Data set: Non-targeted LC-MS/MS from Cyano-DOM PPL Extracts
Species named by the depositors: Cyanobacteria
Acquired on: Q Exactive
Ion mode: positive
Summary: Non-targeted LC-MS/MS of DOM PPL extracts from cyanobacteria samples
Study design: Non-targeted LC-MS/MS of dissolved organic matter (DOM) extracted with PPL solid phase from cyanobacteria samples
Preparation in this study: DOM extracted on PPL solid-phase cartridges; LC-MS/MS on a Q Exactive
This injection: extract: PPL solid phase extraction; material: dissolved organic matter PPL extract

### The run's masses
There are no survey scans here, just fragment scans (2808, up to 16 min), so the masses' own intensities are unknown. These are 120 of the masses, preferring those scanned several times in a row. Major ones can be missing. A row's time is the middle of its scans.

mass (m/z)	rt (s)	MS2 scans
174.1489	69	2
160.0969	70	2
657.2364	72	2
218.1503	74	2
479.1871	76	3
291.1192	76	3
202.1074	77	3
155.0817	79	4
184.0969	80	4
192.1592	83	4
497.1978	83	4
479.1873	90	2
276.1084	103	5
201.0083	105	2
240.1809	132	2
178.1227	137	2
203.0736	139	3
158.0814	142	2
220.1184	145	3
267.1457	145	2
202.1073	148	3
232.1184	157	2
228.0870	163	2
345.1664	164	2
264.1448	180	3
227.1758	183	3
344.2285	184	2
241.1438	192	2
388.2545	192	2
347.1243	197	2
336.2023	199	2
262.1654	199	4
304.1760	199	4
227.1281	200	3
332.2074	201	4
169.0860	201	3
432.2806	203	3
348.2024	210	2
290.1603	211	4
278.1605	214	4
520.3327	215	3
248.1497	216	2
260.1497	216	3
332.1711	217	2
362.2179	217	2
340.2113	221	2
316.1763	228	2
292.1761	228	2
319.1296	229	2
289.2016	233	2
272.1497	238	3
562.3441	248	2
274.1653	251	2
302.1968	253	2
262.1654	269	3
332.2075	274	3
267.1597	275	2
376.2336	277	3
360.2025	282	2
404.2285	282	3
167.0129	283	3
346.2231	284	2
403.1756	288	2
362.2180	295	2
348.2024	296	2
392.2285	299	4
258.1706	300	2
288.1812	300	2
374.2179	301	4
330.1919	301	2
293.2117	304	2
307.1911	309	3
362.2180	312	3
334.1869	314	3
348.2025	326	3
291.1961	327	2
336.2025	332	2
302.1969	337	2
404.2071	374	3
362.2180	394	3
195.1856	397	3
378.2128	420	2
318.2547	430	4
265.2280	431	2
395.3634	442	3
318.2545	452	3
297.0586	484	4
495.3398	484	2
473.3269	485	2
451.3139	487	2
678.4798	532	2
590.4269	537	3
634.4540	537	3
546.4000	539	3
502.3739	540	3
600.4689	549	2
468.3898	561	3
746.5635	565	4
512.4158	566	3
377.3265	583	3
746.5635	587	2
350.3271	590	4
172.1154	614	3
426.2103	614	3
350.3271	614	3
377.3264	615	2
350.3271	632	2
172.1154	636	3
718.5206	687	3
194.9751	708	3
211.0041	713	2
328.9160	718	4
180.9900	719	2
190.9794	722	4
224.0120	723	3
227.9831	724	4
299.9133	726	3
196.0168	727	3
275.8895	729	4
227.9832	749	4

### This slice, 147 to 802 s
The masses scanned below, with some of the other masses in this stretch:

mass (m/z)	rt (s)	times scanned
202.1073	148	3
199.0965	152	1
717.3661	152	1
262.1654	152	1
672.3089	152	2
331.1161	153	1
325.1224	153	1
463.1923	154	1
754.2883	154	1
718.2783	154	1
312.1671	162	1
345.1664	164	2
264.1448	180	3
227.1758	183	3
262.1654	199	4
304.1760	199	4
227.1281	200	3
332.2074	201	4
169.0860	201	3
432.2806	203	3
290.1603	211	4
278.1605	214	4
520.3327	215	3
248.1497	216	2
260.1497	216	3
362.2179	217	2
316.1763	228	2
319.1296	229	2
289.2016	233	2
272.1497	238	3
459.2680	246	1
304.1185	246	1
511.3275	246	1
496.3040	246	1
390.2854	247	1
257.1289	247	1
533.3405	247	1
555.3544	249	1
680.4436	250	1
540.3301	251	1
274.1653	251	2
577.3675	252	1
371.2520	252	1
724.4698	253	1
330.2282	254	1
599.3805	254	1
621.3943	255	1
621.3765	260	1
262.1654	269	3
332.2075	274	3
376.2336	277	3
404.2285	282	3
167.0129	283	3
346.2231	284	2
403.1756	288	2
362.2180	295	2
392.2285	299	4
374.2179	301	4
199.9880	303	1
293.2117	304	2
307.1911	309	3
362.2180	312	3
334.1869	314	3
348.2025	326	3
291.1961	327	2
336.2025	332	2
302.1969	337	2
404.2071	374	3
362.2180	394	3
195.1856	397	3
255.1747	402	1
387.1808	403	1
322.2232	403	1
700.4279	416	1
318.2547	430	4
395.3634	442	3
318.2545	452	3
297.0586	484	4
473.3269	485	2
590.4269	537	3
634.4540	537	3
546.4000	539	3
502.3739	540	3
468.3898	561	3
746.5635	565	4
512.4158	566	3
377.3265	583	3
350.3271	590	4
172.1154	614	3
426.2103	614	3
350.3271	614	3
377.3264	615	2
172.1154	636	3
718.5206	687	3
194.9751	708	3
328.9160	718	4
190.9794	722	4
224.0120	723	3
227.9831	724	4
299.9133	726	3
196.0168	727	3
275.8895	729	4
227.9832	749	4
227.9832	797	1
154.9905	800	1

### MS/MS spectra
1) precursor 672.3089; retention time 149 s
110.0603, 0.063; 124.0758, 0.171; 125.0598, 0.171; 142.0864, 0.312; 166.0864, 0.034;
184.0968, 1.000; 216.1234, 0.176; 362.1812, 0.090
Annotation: C28H50NO17+; most likely C28H49NO17 as [M+H]+. No structure assigned.
Annotated peaks: 362.1812 = C16H28NO8+; 216.1234 = C10H18NO4+; 184.0968 = C9H14NO3+; 142.0864 = C7H12NO2+; 125.0598 = C7H9O2+; 124.0758 = C7H10NO+; 110.0603 = C6H8NO+

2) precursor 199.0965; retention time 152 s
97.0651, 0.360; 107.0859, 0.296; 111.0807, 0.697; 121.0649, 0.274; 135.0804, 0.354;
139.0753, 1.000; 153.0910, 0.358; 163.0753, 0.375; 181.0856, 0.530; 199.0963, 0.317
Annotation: The ion is C10H15O4+. A better scan would help confirm this.
Annotated peaks: 199.0963 = C10H15O4+ (precursor); 181.0856 = C10H13O3+; 163.0753 = C10H11O2+; 153.0910 = C9H13O2+; 139.0753 = C8H11O2+; 135.0804 = C9H11O+; 121.0649 = C8H9O+; 111.0807 = C7H11O+; 107.0859 = C8H11+; 97.0651 = C6H9O+
Candidates for C10H14O4 [M+H]+, with the chance of each: 4% 1,2-Dihydroxymint lactone, CC1=C2CCC(C)(O)C(O)C2OC1=O; 3% Decarestrictine A, CC1CC2OC2C=CC(O)CC(=O)O1; 3% 3-hydroxy-2,2,9-trimethyl-1,6-dioxaspiro[4.4]non-8-en-7-one, CC1=CC(=O)OC12CC(O)C(C)(C)O2; 90% other

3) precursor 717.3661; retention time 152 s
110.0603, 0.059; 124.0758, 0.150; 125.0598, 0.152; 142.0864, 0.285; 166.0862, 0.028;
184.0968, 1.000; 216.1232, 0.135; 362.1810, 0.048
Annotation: By mass alone: 110.0603 C6H8NO+. Formula candidates: C30H57N2O17+, score 0.44. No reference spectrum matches.

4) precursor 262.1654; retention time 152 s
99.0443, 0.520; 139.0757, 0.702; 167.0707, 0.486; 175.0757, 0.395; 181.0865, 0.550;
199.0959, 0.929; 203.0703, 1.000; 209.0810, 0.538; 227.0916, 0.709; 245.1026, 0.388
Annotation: Best ion formula, uncertain: C12H24NO5+.
Annotated peaks: 199.0959 = C10H15O4+; 181.0865 = C10H13O3+; 167.0707 = C9H11O3+; 139.0757 = C8H11O2+; 99.0443 = C5H7O2+

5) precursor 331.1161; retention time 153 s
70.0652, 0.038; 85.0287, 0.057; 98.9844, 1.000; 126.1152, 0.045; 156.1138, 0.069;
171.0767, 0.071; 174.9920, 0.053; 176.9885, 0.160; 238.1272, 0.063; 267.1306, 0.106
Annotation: C13H24KO7+; most likely C13H24O7 as [M+K]+. No structure assigned. This ion alone may not settle the call.
Annotated peaks: 98.9844 = C2H4KO2+; 85.0287 = C4H5O2+

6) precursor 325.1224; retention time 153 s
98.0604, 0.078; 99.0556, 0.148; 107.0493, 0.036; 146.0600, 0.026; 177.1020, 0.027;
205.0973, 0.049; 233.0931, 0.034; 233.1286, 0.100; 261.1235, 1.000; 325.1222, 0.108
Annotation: C15H21N2O4S+; most likely C15H20N2O4S as [M+H]+. No structure assigned.
Annotated peaks: 325.1222 = C15H21N2O4S+ (precursor); 261.1235 = C14H17N2O3+; 233.1286 = C13H17N2O2+; 205.0973 = C11H13N2O2+; 99.0556 = C4H7N2O+; 98.0604 = C5H8NO+

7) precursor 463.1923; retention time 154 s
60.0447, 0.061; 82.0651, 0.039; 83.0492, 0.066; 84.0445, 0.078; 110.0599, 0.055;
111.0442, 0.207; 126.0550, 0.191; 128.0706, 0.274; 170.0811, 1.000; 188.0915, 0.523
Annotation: Best ion formula, uncertain: C19H31N2O11+.
Annotated peaks: 188.0915 = C8H14NO4+; 170.0811 = C8H12NO3+; 128.0706 = C6H10NO2+; 126.0550 = C6H8NO2+; 111.0442 = C6H7O2+; 110.0599 = C6H8NO+; 84.0445 = C4H6NO+; 83.0492 = C5H7O+; 60.0447 = C2H6NO+

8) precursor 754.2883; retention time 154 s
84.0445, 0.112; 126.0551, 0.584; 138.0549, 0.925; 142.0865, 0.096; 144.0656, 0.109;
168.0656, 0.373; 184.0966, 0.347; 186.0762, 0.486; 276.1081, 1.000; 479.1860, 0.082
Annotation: Tentatively CC(=O)NC1C(OC2C(CO)OC(O)C(NC(C)=O)C2OC(C)C(=O)O)OC(CO)C(OC2OC(CO)C(O)C(OC(C)C(=O)O)C2NC(C)=O)C1O or a related isomer (C30H49N3O20, [M+H-H2O]+).
Annotated peaks: 479.1860 = C19H31N2O12+; 276.1081 = C11H18NO7+; 186.0762 = C8H12NO4+; 184.0966 = C9H14NO3+; 168.0656 = C8H10NO3+; 144.0656 = C6H10NO3+; 142.0865 = C7H12NO2+; 138.0549 = C7H8NO2+; 126.0551 = C6H8NO2+; 84.0445 = C4H6NO+
Candidates for C30H49N3O20 [M+H-H2O]+, with the chance of each: 23% CC(=O)NC1C(OC2C(CO)OC(O)C(NC(C)=O)C2OC(C)C(=O)O)OC(CO)C(OC2OC(CO)C(O)C(OC(C)C(=O)O)C2NC(C)=O)C1O; 77% other

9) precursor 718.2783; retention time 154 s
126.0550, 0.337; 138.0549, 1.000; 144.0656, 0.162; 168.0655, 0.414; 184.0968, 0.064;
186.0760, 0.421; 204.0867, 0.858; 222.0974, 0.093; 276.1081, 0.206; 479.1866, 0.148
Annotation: C28H48NO20+; most likely C28H47NO20 as [M+H]+. No structure assigned.
Annotated peaks: 276.1081 = C11H18NO7+; 222.0974 = C8H16NO6+; 204.0867 = C8H14NO5+; 186.0760 = C8H12NO4+; 184.0968 = C9H14NO3+; 168.0655 = C8H10NO3+; 144.0656 = C6H10NO3+; 138.0549 = C7H8NO2+; 126.0550 = C6H8NO2+

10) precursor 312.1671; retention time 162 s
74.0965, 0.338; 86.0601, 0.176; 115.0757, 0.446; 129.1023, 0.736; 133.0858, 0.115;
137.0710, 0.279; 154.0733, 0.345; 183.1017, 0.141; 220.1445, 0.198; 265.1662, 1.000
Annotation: By mass alone: 115.0757 C6H11O2+, 86.0601 C4H8NO+, 74.0965 C4H12N+. Formula: undetermined. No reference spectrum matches.

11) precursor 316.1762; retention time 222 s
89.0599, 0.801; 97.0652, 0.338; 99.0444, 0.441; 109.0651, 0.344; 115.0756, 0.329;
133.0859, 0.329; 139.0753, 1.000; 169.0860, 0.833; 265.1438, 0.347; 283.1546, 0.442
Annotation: Best ion formula, uncertain: C15H26NO6+.
Annotated peaks: 169.0860 = C9H13O3+; 139.0753 = C8H11O2+; 133.0859 = C6H13O3+; 115.0756 = C6H11O2+; 109.0651 = C7H9O+; 99.0444 = C5H7O2+; 97.0652 = C6H9O+; 89.0599 = C4H9O2+

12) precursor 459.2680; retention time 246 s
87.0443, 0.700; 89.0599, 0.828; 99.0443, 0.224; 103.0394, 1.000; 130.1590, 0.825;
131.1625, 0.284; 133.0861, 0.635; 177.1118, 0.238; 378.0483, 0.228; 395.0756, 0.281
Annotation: By mass alone: 130.1590 C8H20N+, 103.0394 C4H7O3+, 99.0443 C5H7O2+, 89.0599 C4H9O2+, 87.0443 C4H7O2+. Formula: undetermined. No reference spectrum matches.

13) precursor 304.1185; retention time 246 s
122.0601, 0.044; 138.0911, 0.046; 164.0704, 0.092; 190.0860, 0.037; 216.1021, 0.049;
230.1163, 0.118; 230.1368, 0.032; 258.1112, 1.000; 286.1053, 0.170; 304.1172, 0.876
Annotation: C16H18NO5+; most likely C16H17NO5 as [M+H]+. No structure assigned.
Annotated peaks: 304.1172 = C16H18NO5+ (precursor); 258.1112 = C15H16NO3+; 216.1021 = C13H14NO2+; 164.0704 = C9H10NO2+; 138.0911 = C8H12NO+; 122.0601 = C7H8NO+

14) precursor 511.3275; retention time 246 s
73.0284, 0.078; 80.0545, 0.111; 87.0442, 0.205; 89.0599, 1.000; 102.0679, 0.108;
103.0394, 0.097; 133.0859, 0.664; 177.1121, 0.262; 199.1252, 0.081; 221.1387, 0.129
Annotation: Formula candidates: C28H47O8+, score 0.77. Assuming C28H47O8+: fragment formulas: 103.0394 C4H7O3+, 87.0442 C4H7O2+, 73.0284 C3H5O2+. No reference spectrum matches.

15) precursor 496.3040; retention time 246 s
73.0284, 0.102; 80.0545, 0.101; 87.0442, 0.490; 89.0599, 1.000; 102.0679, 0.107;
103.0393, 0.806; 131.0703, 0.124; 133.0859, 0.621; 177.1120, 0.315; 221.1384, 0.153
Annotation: Formula candidates: C23H47NO8P+, score 0.77. Assuming C23H47NO8P+: assigned product ions: 221.1384 C10H21O5+, 177.1120 C8H17O4+, 133.0859 C6H13O3+, 131.0703 C6H11O3+, 103.0393 C4H7O3+, 89.0599 C4H9O2+, 87.0442 C4H7O2+, 73.0284 C3H5O2+. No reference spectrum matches.

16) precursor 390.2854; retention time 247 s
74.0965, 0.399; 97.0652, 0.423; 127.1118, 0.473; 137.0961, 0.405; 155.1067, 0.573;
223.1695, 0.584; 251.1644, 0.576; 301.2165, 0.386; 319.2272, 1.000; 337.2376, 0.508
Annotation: Best ion formula, uncertain: C20H40NO6+. A better scan would help confirm this.
Annotated peaks: 337.2376 = C20H33O4+; 319.2272 = C20H31O3+; 301.2165 = C20H29O2+; 155.1067 = C9H15O2+; 137.0961 = C9H13O+; 127.1118 = C8H15O+; 97.0652 = C6H9O+

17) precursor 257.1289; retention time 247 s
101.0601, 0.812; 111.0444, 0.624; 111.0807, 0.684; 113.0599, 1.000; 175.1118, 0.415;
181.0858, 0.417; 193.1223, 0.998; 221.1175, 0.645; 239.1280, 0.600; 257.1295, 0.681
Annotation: By mass alone: 113.0599 C6H9O2+, 111.0807 C7H11O+, 111.0444 C6H7O2+, 101.0601 C5H9O2+. Formula candidates: C15H17N2O2+, score 0.35. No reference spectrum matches.

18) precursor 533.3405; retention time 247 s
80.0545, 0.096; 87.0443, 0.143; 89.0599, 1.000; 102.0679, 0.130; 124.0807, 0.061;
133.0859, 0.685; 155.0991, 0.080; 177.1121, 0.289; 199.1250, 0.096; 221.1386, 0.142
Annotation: By mass alone: 89.0599 C4H9O2+, 87.0443 C4H7O2+. Formula: undetermined. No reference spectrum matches.

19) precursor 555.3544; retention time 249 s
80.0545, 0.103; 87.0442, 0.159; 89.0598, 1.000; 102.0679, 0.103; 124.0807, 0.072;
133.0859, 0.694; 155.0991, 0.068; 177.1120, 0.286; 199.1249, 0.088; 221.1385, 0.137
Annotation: By mass alone: 89.0598 C4H9O2+, 87.0442 C4H7O2+. Formula: undetermined. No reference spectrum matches.

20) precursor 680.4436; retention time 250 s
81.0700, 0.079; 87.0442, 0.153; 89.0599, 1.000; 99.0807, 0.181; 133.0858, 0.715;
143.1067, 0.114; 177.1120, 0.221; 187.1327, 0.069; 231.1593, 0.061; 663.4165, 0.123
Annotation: Tentatively OCCOCCOCCOCCOCCOCCOCCCCOCCOCCOCCOCCOCCOCCOCCO or a related isomer (C30H62O15, [M+NH4]+).
Annotated peaks: 663.4165 = C30H63O15+; 231.1593 = C12H23O4+; 187.1327 = C10H19O3+; 177.1120 = C8H17O4+; 143.1067 = C8H15O2+; 133.0858 = C6H13O3+; 99.0807 = C6H11O+; 89.0599 = C4H9O2+; 87.0442 = C4H7O2+; 81.0700 = C6H9+

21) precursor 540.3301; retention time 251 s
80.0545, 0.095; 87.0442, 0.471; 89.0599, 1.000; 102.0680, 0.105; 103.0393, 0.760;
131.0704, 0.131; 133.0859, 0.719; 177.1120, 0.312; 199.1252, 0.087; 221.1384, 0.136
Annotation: Formula candidates: C25H51NO9P+, score 0.66. The first would be C25H50NO9P as [M+H]+. Assuming C25H51NO9P+: fragment formulas: 221.1384 C10H21O5+, 177.1120 C8H17O4+, 133.0859 C6H13O3+, 131.0704 C6H11O3+, 103.0393 C4H7O3+, 89.0599 C4H9O2+, 87.0442 C4H7O2+. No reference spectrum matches.

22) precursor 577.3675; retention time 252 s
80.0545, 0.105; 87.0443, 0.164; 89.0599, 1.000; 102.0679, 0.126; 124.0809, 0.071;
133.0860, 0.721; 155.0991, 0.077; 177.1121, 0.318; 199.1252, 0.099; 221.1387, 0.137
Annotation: By mass alone: 89.0599 C4H9O2+, 87.0443 C4H7O2+. Formula: undetermined. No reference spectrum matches.

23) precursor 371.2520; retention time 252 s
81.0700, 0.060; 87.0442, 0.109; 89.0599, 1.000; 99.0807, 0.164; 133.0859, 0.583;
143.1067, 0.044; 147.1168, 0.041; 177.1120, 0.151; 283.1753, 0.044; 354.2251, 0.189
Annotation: Neutral losses: NH3 to 354.2251. By mass alone: 99.0807 C6H11O+, 89.0599 C4H9O2+, 87.0442 C4H7O2+, 81.0700 C6H9+. Formula: undetermined. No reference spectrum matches.

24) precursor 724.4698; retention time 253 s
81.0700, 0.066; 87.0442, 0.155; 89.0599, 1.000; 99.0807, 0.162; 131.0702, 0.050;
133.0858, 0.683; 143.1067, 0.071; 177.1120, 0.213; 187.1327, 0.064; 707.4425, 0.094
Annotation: Best ion formula, uncertain: C32H70NO16+.
Annotated peaks: 707.4425 = C32H67O16+; 187.1327 = C10H19O3+; 177.1120 = C8H17O4+; 143.1067 = C8H15O2+; 133.0858 = C6H13O3+; 131.0702 = C6H11O3+; 99.0807 = C6H11O+; 89.0599 = C4H9O2+; 87.0442 = C4H7O2+; 81.0700 = C6H9+
Candidates for C32H66O16 [M+NH4]+, with the chance of each: 11% OCCOCCOCCOCCOCCOCCOCCOCCCCOCCOCCOCCOCCOCCOCCOCCO (in silico); 4% CCOCCOCCOCCOCCOCCOCCOCCOCCOCCOCCOCCOCCOCCOCCOCCO; 85% other

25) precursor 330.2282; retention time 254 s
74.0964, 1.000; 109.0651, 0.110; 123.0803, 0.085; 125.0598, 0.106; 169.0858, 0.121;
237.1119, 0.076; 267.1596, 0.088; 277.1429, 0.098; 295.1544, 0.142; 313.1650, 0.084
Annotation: Best ion formula, uncertain: C17H32NO5+.
Annotated peaks: 267.1596 = C15H23O4+; 169.0858 = C9H13O3+; 125.0598 = C7H9O2+; 123.0803 = C8H11O+; 109.0651 = C7H9O+

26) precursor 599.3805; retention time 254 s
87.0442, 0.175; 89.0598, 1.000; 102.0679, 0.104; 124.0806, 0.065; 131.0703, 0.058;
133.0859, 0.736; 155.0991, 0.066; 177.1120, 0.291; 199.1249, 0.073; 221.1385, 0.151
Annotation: By mass alone: 89.0598 C4H9O2+, 87.0442 C4H7O2+. Formula: undetermined. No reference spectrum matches.

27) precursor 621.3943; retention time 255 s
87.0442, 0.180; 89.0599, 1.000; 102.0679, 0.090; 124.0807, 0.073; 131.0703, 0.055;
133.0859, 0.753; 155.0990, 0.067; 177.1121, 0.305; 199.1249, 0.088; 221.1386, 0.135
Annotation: By mass alone: 89.0599 C4H9O2+, 87.0442 C4H7O2+. Formula: undetermined. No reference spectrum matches.

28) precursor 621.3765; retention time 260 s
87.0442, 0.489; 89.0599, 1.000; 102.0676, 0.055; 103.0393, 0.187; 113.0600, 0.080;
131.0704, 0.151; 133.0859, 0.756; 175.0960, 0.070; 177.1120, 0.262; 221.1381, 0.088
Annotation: By mass alone: 113.0600 C6H9O2+, 103.0393 C4H7O3+, 89.0599 C4H9O2+, 87.0442 C4H7O2+. Formula candidates: C31H58O10P+, score 0.23. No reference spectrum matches.

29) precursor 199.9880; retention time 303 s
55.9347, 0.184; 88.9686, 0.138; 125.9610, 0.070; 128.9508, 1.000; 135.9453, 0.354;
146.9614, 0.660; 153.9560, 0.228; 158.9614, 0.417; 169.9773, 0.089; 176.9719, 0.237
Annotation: Reads as inorganic or metal-containing ion.

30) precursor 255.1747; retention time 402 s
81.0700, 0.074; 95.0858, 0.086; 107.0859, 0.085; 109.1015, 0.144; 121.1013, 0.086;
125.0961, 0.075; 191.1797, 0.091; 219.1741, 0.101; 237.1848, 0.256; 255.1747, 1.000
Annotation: The ion is C18H23O+.
Annotated peaks: 255.1747 = C18H23O+ (precursor); 125.0961 = C8H13O+; 121.1013 = C9H13+; 109.1015 = C8H13+; 107.0859 = C8H11+; 95.0858 = C7H11+; 81.0700 = C6H9+

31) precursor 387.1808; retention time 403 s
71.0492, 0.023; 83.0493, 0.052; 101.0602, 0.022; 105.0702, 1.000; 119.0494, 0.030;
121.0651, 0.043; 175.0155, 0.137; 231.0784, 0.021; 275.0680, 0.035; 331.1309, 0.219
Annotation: C22H27O6+; most likely C22H26O6 as [M+H]+. No structure assigned.
Annotated peaks: 121.0651 = C8H9O+; 105.0702 = C8H9+; 83.0493 = C5H7O+
Candidates for C22H26O6 [M+H]+, with the chance of each: 51% Cc1ccc(C2OC3COC(c4ccc(C)cc4)OC3C(C(O)CO)O2)cc1; 5% Cc1ccc(C2OCC(C(O)C(O)C3COC(c4ccc(C)cc4)O3)O2)cc1; 44% other

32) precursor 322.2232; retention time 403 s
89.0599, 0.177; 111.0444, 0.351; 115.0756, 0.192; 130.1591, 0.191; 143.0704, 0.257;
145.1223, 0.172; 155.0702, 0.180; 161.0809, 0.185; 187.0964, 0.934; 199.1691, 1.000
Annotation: Tentatively 6-oxo-6-[2-(2-pentoxyethoxy)ethoxy]hexanoic acid, CCCCCOCCOCCOC(=O)CCCCC(=O)O or a related isomer (C15H28O6, [M+NH4]+).
Annotated peaks: 199.1691 = C12H23O2+; 161.0809 = C7H13O4+; 155.0702 = C8H11O3+; 145.1223 = C8H17O2+; 143.0704 = C7H11O3+; 115.0756 = C6H11O2+; 111.0444 = C6H7O2+; 89.0599 = C4H9O2+

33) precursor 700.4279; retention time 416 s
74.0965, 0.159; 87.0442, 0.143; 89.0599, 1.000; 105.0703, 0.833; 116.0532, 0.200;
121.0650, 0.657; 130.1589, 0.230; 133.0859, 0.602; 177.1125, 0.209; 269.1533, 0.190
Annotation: Best ion formula, uncertain: C36H62NO12+.
Annotated peaks: 269.1533 = C18H21O2+; 177.1125 = C8H17O4+; 133.0859 = C6H13O3+; 121.0650 = C8H9O+; 105.0703 = C8H9+; 89.0599 = C4H9O2+; 87.0442 = C4H7O2+

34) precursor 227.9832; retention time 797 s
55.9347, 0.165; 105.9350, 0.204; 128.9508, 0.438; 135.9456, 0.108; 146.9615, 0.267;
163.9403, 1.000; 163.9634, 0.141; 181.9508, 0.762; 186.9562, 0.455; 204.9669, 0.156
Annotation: Reads as inorganic or metal-containing ion.

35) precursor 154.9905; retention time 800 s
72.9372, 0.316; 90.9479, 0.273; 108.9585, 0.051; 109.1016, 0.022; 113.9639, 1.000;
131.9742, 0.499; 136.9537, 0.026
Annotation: Reads as inorganic or metal-containing ion.

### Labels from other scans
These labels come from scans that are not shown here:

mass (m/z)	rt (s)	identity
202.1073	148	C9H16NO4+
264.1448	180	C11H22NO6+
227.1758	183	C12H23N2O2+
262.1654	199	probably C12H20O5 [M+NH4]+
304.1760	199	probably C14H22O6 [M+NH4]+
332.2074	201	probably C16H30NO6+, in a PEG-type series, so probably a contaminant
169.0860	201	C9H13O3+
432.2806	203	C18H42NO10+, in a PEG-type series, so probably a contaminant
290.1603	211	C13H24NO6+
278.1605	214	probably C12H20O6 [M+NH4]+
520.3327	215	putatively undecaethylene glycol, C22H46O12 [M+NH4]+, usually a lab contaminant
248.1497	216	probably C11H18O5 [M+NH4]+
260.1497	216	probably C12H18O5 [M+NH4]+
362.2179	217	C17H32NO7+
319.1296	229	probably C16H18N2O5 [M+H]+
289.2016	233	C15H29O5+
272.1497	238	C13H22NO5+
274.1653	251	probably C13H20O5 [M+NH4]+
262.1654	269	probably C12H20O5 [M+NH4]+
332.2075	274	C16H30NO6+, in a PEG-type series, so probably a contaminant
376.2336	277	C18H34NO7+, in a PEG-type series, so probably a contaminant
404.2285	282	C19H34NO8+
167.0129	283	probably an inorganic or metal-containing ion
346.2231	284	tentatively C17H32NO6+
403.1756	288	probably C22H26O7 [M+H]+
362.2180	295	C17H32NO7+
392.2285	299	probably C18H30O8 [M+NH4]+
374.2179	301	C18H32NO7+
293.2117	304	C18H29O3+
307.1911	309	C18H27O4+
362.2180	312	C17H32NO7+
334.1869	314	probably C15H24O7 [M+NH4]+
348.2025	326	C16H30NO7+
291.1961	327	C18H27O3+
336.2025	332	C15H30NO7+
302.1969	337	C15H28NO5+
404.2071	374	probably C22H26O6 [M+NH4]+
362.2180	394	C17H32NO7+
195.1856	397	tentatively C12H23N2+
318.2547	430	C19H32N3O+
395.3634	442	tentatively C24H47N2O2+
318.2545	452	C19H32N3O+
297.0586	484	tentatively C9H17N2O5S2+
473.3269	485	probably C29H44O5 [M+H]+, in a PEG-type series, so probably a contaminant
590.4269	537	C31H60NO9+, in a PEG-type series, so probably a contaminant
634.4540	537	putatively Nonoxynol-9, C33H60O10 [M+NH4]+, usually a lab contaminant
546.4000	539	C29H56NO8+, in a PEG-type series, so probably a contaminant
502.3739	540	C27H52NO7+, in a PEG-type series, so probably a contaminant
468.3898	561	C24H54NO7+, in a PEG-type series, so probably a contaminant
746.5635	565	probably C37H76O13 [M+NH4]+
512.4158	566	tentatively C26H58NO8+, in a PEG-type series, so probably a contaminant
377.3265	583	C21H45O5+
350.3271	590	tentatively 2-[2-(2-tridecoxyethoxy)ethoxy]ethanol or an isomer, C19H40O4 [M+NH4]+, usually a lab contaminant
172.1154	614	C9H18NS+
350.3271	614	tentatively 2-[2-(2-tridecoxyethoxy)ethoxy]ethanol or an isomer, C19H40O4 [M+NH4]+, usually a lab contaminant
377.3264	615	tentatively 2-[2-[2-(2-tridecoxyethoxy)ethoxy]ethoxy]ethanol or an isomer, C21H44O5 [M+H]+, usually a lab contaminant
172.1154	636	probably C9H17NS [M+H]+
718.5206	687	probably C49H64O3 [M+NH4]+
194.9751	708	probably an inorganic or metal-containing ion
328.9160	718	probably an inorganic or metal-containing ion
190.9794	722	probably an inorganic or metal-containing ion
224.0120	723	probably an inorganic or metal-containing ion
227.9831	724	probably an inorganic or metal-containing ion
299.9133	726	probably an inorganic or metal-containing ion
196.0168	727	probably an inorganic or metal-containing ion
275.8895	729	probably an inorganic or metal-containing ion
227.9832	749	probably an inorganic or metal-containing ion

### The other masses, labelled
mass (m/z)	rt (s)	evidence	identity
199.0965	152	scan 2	probably C10H15O4+
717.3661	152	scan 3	no label
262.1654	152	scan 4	tentatively C12H24NO5+
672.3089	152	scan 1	probably C28H49NO17 [M+H]+
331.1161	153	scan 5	probably C13H24O7 [M+K]+
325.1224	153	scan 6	probably C15H20N2O4S [M+H]+
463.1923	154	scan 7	tentatively C19H31N2O11+
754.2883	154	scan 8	tentatively CC(=O)NC1C(OC2C(CO)OC(O)C(NC(C)=O)C2OC(C)C(=O)O)OC(CO)C(OC2OC(CO)C(O)C(OC(C)C(=O)O)C2NC(C)=O)C1O or an isomer, C30H49N3O20 [M+H-H2O]+
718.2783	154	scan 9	probably C28H47NO20 [M+H]+
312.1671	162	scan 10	no label
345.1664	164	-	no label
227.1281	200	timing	probably [M+H-H2O]+ of the molecule that gives 262.1654 (C12H20O5)
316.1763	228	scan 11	tentatively C15H26NO6+
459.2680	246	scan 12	no label
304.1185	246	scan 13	probably C16H17NO5 [M+H]+
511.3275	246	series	probably an ethoxylated polymer, one of a series with steps of C2H4O
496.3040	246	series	probably an ethoxylated polymer, one of a series with steps of C2H4O
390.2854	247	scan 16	tentatively C20H40NO6+
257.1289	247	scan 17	no label
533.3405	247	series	probably an ethoxylated polymer, one of a series with steps of C2H4O
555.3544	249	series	probably an ethoxylated polymer, one of a series with steps of C2H4O
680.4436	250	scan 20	tentatively OCCOCCOCCOCCOCCOCCOCCCCOCCOCCOCCOCCOCCOCCOCCO or an isomer, C30H62O15 [M+NH4]+, usually a lab contaminant
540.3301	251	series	probably an ethoxylated polymer, one of a series with steps of C2H4O
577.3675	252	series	probably an ethoxylated polymer, one of a series with steps of C2H4O
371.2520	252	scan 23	no label
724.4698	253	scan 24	tentatively C32H70NO16+, in a PEG-type series, so probably a contaminant
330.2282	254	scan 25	tentatively C17H32NO5+
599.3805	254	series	probably an ethoxylated polymer, one of a series with steps of C2H4O
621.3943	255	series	probably an ethoxylated polymer, one of a series with steps of C2H4O
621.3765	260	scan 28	no label
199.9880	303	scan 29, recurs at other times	probably an inorganic or metal-containing ion (perhaps background, or a peak's tail)
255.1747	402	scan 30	C18H23O+
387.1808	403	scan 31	probably C22H26O6 [M+H]+
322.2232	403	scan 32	tentatively 6-oxo-6-[2-(2-pentoxyethoxy)ethoxy]hexanoic acid or an isomer, C15H28O6 [M+NH4]+, usually a lab contaminant
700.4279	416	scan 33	tentatively C36H62NO12+, in a PEG-type series, so probably a contaminant
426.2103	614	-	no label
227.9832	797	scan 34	probably an inorganic or metal-containing ion
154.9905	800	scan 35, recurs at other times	probably an inorganic or metal-containing ion (perhaps background, or a peak's tail)

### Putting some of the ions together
- At 199 s, 2 masses probably come from one molecule, C12H20O5: 262.1654 [M+NH4]+ and 227.1281 [M+H-H2O]+.